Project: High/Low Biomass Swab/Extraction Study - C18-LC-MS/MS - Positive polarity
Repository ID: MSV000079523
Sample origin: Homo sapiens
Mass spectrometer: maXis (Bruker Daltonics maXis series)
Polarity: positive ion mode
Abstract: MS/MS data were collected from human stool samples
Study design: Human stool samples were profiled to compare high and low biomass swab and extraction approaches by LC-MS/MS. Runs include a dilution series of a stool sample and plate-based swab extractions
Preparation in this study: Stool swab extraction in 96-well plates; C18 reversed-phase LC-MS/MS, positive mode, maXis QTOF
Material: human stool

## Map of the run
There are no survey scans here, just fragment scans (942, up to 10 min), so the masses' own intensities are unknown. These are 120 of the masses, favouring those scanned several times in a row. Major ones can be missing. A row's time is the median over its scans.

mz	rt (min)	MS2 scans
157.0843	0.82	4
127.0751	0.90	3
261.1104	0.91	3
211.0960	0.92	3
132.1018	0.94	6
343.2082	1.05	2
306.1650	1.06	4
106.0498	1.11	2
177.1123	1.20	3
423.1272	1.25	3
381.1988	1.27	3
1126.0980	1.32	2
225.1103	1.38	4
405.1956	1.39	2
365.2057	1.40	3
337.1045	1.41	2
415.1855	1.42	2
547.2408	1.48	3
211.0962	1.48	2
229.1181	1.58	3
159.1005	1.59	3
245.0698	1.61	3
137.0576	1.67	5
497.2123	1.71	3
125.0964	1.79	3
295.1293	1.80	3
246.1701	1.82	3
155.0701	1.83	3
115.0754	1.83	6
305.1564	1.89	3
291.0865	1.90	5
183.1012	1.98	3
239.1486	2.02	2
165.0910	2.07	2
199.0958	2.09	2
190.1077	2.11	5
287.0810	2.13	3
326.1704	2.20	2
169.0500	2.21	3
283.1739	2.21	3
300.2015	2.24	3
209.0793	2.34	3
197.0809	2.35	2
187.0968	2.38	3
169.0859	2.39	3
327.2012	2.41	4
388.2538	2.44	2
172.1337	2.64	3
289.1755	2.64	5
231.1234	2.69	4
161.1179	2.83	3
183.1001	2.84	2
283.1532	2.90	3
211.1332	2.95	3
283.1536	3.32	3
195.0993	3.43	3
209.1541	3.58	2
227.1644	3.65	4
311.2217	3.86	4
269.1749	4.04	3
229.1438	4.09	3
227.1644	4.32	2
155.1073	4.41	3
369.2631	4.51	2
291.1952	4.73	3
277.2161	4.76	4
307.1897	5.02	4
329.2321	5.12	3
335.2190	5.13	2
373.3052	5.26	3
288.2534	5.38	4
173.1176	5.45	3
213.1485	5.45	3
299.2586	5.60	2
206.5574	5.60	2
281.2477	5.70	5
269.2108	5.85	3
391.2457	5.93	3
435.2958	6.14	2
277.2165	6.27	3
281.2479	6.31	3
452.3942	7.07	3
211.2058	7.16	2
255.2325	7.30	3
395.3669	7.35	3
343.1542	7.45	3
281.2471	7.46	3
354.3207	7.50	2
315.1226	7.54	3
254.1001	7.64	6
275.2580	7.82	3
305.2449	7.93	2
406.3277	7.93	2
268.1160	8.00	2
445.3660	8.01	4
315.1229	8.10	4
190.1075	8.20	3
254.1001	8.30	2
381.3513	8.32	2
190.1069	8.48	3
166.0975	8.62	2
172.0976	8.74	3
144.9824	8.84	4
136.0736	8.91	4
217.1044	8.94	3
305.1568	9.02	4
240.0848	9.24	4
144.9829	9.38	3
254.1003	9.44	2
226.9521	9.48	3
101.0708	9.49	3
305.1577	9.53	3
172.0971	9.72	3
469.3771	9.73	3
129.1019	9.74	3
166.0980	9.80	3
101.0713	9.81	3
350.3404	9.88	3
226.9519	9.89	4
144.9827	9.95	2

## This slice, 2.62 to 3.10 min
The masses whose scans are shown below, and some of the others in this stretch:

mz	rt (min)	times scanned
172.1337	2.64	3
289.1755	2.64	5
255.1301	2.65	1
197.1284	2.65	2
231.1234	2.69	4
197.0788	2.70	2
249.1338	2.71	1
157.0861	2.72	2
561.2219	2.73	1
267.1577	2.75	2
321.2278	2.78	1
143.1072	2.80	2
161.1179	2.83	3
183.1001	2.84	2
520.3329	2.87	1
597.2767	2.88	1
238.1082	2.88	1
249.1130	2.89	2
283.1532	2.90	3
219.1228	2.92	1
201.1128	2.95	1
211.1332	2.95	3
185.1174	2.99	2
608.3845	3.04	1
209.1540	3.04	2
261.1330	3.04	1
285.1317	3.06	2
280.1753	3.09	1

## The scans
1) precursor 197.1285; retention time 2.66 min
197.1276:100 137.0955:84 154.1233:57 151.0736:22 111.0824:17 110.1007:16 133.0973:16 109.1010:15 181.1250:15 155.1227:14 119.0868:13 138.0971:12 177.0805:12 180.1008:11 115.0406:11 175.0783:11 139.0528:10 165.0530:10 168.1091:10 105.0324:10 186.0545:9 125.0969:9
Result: Ion formula probably C10H17N2O2+. Confidence 0.73.
Assigned peaks: m/z 197.1276 C10H17N2O2+ precursor; m/z 180.1008 C10H14NO2+ loss of NH3; m/z 154.1233 C9H16NO+ loss of HNCO; m/z 137.0955 C9H13O+ loss of CH4N2O; m/z 133.0973 C5H13N2O2+ loss of C5H4; m/z 125.0969 C8H13O+ loss of C2H4N2O; m/z 119.0868 C9H11+ loss of CH6N2O2; m/z 109.1010 C8H13+ loss of C2H4N2O2; m/z 105.0324 C7H5O+

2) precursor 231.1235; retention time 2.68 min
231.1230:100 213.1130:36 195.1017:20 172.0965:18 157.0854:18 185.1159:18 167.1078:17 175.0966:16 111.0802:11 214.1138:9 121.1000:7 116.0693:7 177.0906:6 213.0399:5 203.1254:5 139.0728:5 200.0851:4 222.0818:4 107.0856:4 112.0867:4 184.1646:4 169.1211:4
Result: The ion is C11H19O5+. Confidence 0.95.
Assigned peaks: m/z 231.1230 C11H19O5+ precursor; m/z 213.1130 C11H17O4+ loss of H2O; m/z 195.1017 C11H15O3+ loss of 2 H2O; m/z 185.1159 C10H17O3+ loss of CH2O2; m/z 177.0906 C11H13O2+ loss of 3 H2O; m/z 175.0966 C8H15O4+ loss of C3H4O; m/z 169.1211 C10H17O2+ loss of CH2O3; m/z 167.1078 C10H15O2+ loss of CH2O2 + H2O; m/z 157.0854 C8H13O3+ loss of C3H6O2; m/z 121.1000 C9H13+; m/z 111.0802 C7H11O+; m/z 107.0856 C8H11+

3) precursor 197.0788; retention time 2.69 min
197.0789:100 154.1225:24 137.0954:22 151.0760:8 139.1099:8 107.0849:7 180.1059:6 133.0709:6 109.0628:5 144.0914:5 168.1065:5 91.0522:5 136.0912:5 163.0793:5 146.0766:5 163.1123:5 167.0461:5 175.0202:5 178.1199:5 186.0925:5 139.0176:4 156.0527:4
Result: Ion formula probably C8H14NaO4+. This ion alone may not settle the call.

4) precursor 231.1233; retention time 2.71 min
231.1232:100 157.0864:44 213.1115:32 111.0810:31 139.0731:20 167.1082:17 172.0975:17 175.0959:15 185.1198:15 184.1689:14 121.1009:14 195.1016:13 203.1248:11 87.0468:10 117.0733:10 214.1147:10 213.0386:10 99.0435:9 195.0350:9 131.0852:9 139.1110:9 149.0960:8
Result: The ion is C11H19O5+. Confidence 0.93.
Assigned peaks: m/z 231.1232 C11H19O5+ precursor; m/z 213.1115 C11H17O4+ loss of H2O; m/z 195.1016 C11H15O3+ loss of 2 H2O; m/z 175.0959 C8H15O4+ loss of C3H4O; m/z 167.1082 C10H15O2+ loss of CH2O2 + H2O; m/z 157.0864 C8H13O3+ loss of C3H6O2; m/z 149.0960 C10H13O+; m/z 139.1110 C9H15O+ loss of C2H4O4; m/z 131.0852 C10H11+; m/z 121.1009 C9H13+; m/z 111.0810 C7H11O+; m/z 99.0435 C5H7O2+

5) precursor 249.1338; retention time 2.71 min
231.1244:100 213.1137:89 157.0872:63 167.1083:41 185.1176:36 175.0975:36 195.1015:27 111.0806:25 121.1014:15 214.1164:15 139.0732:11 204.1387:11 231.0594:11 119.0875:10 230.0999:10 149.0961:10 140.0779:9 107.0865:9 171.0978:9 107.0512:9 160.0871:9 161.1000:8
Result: A weak lead: MG 8:1;O2, C11H20O6, [M+H]+. Confidence 0.51.
Assigned peaks: m/z 231.1244 C11H19O5+ loss of H2O; m/z 213.1137 C11H17O4+ loss of 2 H2O; m/z 195.1015 C11H15O3+ loss of 3 H2O; m/z 185.1176 C10H17O3+ loss of CH2O2 + H2O; m/z 175.0975 C8H15O4+ loss of C3H6O2; m/z 167.1083 C10H15O2+; m/z 157.0872 C8H13O3+ loss of C3H8O3; m/z 149.0961 C10H13O+; m/z 121.1014 C9H13+; m/z 111.0806 C7H11O+; m/z 107.0865 C8H11+

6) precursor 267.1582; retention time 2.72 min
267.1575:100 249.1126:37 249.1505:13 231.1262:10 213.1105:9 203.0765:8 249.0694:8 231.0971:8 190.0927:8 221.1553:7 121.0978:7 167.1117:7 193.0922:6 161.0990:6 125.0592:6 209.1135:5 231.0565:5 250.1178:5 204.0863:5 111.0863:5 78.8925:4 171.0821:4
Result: Ion formula probably C15H23O4+. The call may need more than this one scan.

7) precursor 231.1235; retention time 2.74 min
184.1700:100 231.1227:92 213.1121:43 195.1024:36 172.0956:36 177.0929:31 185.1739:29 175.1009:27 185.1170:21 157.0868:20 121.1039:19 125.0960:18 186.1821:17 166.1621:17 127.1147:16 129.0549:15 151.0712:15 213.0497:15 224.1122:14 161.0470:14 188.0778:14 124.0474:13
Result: Comes out with scan 5, and together they fit one molecule, C11H20O6, as [M+H]+ there and [M+H-H2O]+ here. That would make the ion C11H19O5+.

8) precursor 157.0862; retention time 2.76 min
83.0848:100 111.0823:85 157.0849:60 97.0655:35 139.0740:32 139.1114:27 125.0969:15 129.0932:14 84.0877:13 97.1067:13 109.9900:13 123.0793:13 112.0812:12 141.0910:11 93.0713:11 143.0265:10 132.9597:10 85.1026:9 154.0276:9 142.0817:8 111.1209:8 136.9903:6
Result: The ion is C8H13O3+. A better scan would help confirm this.

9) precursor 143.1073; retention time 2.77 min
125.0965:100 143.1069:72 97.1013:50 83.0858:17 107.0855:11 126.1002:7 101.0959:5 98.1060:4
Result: The ion is C8H15O2+. Confidence 1.00. Likely class: Lactones.
Assigned peaks: m/z 143.1069 C8H15O2+ precursor; m/z 125.0965 C8H13O+ loss of H2O; m/z 107.0855 C8H11+ loss of 2 H2O; m/z 101.0959 C6H13O+ loss of C2H2O; m/z 97.1013 C7H13+ loss of CH2O2; m/z 83.0858 C6H11+ loss of C2H4O2

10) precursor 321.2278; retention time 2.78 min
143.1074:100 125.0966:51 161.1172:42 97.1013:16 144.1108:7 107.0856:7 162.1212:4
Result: The ion is C16H33O6+. Confidence 0.99.
Assigned peaks: m/z 161.1172 C8H17O3+; m/z 143.1074 C8H15O2+; m/z 125.0966 C8H13O+; m/z 107.0856 C8H11+; m/z 97.1013 C7H13+

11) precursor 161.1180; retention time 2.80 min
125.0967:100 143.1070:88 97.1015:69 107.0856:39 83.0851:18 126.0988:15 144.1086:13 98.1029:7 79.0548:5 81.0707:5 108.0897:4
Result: The ion is C8H17O3+. A better scan would help confirm this. Confidence 0.96.
Assigned peaks: m/z 143.1070 C8H15O2+ loss of H2O; m/z 125.0967 C8H13O+ loss of 2 H2O; m/z 107.0856 C8H11+ loss of 3 H2O; m/z 97.1015 C7H13+ loss of CH2O2 + H2O; m/z 83.0851 C6H11+ loss of C2H6O3; m/z 81.0707 C6H9+; m/z 79.0548 C6H7+

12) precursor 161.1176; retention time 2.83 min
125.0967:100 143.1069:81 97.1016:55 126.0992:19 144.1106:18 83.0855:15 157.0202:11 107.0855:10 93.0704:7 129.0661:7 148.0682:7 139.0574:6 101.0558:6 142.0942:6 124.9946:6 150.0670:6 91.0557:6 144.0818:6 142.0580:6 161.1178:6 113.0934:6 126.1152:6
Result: C8H17O3+; most likely C8H16O3 as [M+H]+. No structure assigned. Confidence 0.95.
Assigned peaks: m/z 161.1178 C8H17O3+ precursor; m/z 143.1069 C8H15O2+ loss of H2O; m/z 125.0967 C8H13O+ loss of 2 H2O; m/z 107.0855 C8H11+ loss of 3 H2O; m/z 97.1016 C7H13+ loss of CH2O2 + H2O; m/z 93.0704 C7H9+; m/z 91.0557 C7H7+; m/z 83.0855 C6H11+ loss of C2H6O3
Ranked candidates for C8H16O3 [M+H]+: 0.26 3-Hydroxyoctanoic acid, CCCCCC(O)CC(=O)O; 0.18 8-Hydroxyoctanoic acid, O=C(O)CCCCCCCO; 0.10 7-Hydroxyoctanoic acid, CC(O)CCCCCC(=O)O; 0.46 not listed

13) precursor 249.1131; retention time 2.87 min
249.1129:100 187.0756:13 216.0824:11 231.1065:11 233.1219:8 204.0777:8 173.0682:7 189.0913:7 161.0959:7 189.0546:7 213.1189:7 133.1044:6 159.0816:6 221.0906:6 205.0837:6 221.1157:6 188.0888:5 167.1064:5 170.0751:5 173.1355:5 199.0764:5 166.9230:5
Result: Ion formula probably C14H17O4+.

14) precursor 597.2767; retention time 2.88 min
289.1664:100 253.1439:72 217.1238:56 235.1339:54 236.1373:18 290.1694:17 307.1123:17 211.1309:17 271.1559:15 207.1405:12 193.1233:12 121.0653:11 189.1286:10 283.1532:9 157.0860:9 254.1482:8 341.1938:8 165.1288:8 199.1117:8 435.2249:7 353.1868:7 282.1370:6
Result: C26H45O15+; most likely C26H44O15 as [M+H]+. No structure assigned. Confidence 0.91.
Assigned peaks: m/z 435.2249 C20H35O10+; m/z 341.1938 C18H29O6+; m/z 307.1123 C23H15O+; m/z 289.1664 C14H25O6+; m/z 283.1532 C15H23O5+; m/z 271.1559 C14H23O5+; m/z 253.1439 C14H21O4+; m/z 235.1339 C14H19O3+; m/z 217.1238 C14H17O2+; m/z 199.1117 C14H15O+; m/z 193.1233 C12H17O2+; m/z 189.1286 C13H17O+; m/z 165.1288 C11H17O+; m/z 157.0860 C8H13O3+; m/z 121.0653 C8H9O+

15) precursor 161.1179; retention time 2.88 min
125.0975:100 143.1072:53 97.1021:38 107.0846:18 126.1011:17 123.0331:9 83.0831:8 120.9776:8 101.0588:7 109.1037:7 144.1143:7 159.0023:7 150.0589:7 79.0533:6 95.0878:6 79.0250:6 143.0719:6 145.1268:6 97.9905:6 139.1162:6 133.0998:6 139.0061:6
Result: C8H17O3+; most likely C8H16O3 as [M+H]+. No structure assigned. Confidence 0.94.
Assigned peaks: m/z 143.1072 C8H15O2+ loss of H2O; m/z 125.0975 C8H13O+ loss of 2 H2O; m/z 107.0846 C8H11+ loss of 3 H2O; m/z 101.0588 C5H9O2+ loss of C3H8O; m/z 97.1021 C7H13+ loss of CH2O2 + H2O; m/z 79.0533 C6H7+
Ranked candidates for C8H16O3 [M+H]+: 0.39 3-Hydroxyoctanoic acid, CCCCCC(O)CC(=O)O; 0.17 7-Hydroxyoctanoic acid, CC(O)CCCCCC(=O)O; 0.15 8-Hydroxyoctanoic acid, O=C(O)CCCCCCCO; 0.04 4-hydroxy-octanoic acid, CCCCC(O)CCC(=O)O; 0.25 not listed

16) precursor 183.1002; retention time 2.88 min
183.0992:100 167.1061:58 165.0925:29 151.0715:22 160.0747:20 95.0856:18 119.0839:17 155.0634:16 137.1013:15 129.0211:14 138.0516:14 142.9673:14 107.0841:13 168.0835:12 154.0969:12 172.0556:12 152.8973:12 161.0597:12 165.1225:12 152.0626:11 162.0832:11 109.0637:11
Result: Appears at about the same time as scan 12, and together they fit one molecule, C8H16O3, as [M+H]+ there and [M+Na]+ here. That would make the ion C8H16NaO3+.

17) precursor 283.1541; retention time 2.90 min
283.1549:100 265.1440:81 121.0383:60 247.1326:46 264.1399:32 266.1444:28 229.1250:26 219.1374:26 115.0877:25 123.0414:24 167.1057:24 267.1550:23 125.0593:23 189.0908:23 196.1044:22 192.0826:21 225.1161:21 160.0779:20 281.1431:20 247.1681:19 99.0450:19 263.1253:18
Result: C15H23O5+; most likely C15H22O5 as [M+H]+. No structure assigned.

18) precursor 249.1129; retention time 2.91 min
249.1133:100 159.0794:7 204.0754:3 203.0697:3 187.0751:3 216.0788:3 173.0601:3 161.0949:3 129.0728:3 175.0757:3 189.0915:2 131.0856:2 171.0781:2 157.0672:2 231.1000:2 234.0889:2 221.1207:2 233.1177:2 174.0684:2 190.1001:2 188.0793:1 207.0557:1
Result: The ion is C14H17O4+. Confidence 0.99.
Assigned peaks: m/z 249.1133 C14H17O4+ precursor; m/z 231.1000 C14H15O3+ loss of H2O; m/z 203.0697 C12H11O3+ loss of C2H6O; m/z 189.0915 C12H13O2+ loss of C2H4O2; m/z 187.0751 C12H11O2+ loss of C2H6O2; m/z 175.0757 C11H11O2+ loss of C3H6O2; m/z 173.0601 C11H9O2+ loss of C3H8O2; m/z 161.0949 C11H13O+ loss of C3H4O3; m/z 159.0794 C11H11O+ loss of C3H6O3; m/z 131.0856 C10H11+

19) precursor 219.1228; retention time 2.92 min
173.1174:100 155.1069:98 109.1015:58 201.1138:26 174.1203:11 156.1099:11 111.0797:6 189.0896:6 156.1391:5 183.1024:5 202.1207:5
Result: C10H19O5+; most likely C10H18O5 as [M+H]+. No structure assigned. Confidence 0.94.
Assigned peaks: m/z 201.1138 C10H17O4+ loss of H2O; m/z 183.1024 C10H15O3+ loss of 2 H2O; m/z 173.1174 C9H17O3+ loss of CH2O2; m/z 155.1069 C9H15O2+ loss of CH2O2 + H2O; m/z 111.0797 C7H11O+; m/z 109.1015 C8H13+
Ranked candidates for C10H18O5 [M+H]+: 0.29 2-Hydroxydecanedioic acid, O=C(O)CCCCCCCC(O)C(=O)O; 0.71 not listed

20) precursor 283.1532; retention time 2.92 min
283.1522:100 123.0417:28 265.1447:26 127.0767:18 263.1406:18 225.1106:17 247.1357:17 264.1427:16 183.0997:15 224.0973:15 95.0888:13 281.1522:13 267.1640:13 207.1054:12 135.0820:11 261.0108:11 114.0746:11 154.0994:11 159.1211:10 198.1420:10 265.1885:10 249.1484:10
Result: Ion formula probably C15H23O5+. A better scan would help confirm this.

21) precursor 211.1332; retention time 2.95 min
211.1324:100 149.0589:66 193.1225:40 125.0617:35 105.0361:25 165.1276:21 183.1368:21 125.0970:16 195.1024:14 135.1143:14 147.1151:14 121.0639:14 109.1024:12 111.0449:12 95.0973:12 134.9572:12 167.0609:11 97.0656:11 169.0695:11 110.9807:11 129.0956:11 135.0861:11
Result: The ion is C12H19O3+.

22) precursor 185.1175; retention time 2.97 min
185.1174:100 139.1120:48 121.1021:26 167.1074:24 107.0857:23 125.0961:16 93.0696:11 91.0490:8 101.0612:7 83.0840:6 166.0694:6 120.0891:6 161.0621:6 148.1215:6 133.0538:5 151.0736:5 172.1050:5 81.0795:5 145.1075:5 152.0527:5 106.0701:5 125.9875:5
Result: The ion is C10H17O3+. Confidence 0.99.
Assigned peaks: m/z 185.1174 C10H17O3+ precursor; m/z 167.1074 C10H15O2+ loss of H2O; m/z 139.1120 C9H15O+ loss of CH2O2; m/z 125.0961 C8H13O+ loss of C2H4O2; m/z 121.1021 C9H13+ loss of CH2O2 + H2O; m/z 107.0857 C8H11+ loss of C2H6O3; m/z 101.0612 C5H9O2+ loss of C5H8O; m/z 93.0696 C7H9+ loss of C3H8O3
Ranked candidates for C10H16O3 [M+H]+: 0.10 CC12CCC(=O)OC1CCCCO2; 0.07 1,6,6-trimethyl-2,7-dioxabicyclo[3.2.2]nonan-3-one, CC12CCC(CC(=O)O1)C(C)(C)O2; 0.04 CC(=O)CCC1CC(=O)OC1(C)C; 0.79 not listed

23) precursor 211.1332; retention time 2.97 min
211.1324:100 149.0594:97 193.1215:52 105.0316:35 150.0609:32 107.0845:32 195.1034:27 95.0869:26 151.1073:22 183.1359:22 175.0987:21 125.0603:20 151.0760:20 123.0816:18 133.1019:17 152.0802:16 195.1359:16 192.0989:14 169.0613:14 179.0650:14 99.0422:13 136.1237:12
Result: The ion is C12H19O3+.

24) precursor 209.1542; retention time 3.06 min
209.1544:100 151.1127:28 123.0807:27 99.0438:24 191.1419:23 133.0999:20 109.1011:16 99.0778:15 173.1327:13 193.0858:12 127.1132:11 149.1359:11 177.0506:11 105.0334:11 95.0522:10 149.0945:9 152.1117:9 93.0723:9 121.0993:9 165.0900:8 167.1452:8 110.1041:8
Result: The ion is C13H21O2+.

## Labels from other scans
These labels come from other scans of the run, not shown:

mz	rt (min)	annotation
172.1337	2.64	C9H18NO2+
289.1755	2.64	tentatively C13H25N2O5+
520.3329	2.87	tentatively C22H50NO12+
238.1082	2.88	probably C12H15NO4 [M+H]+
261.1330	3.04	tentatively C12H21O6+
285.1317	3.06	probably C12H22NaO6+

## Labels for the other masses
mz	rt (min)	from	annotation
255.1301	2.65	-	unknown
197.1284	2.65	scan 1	tentatively C10H17N2O2+
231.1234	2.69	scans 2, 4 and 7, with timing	probably [M+H-H2O]+ of the molecule that gives 249.1338 (tentatively MG 8:1;O2)
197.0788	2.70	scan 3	tentatively C8H14NaO4+
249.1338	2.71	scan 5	tentatively MG 8:1;O2, C11H20O6 [M+H]+
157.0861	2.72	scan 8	probably C8H13O3+
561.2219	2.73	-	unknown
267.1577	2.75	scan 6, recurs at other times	tentatively C15H23O4+ (perhaps background, or a peak's tail)
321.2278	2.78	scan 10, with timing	probably [2M+H]+ of the molecule that gives 161.1179 (C8H16O3)
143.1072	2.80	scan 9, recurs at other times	C8H15O2+ (perhaps background, or a peak's tail)
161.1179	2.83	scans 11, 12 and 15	probably C8H16O3 [M+H]+
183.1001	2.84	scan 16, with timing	probably [M+Na]+ of the molecule that gives 161.1179 (C8H16O3)
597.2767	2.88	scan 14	probably C26H44O15 [M+H]+
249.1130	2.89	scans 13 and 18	tentatively C14H17O4+
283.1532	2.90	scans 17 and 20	probably C15H22O5 [M+H]+
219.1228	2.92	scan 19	probably C10H18O5 [M+H]+
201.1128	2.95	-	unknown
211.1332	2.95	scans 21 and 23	probably C12H19O3+
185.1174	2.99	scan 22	C10H17O3+
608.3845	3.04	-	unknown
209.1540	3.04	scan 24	probably C13H21O2+
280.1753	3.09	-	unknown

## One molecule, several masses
- At 2.71 min, 2 masses probably come from one molecule, tentatively MG 8:1;O2 (C11H20O6): 249.1338 [M+H]+ and 231.1234 [M+H-H2O]+.
- At 2.83 min, 3 masses probably come from one molecule, C8H16O3: 161.1179 [M+H]+, 183.1001 [M+Na]+ and 321.2278 [2M+H]+.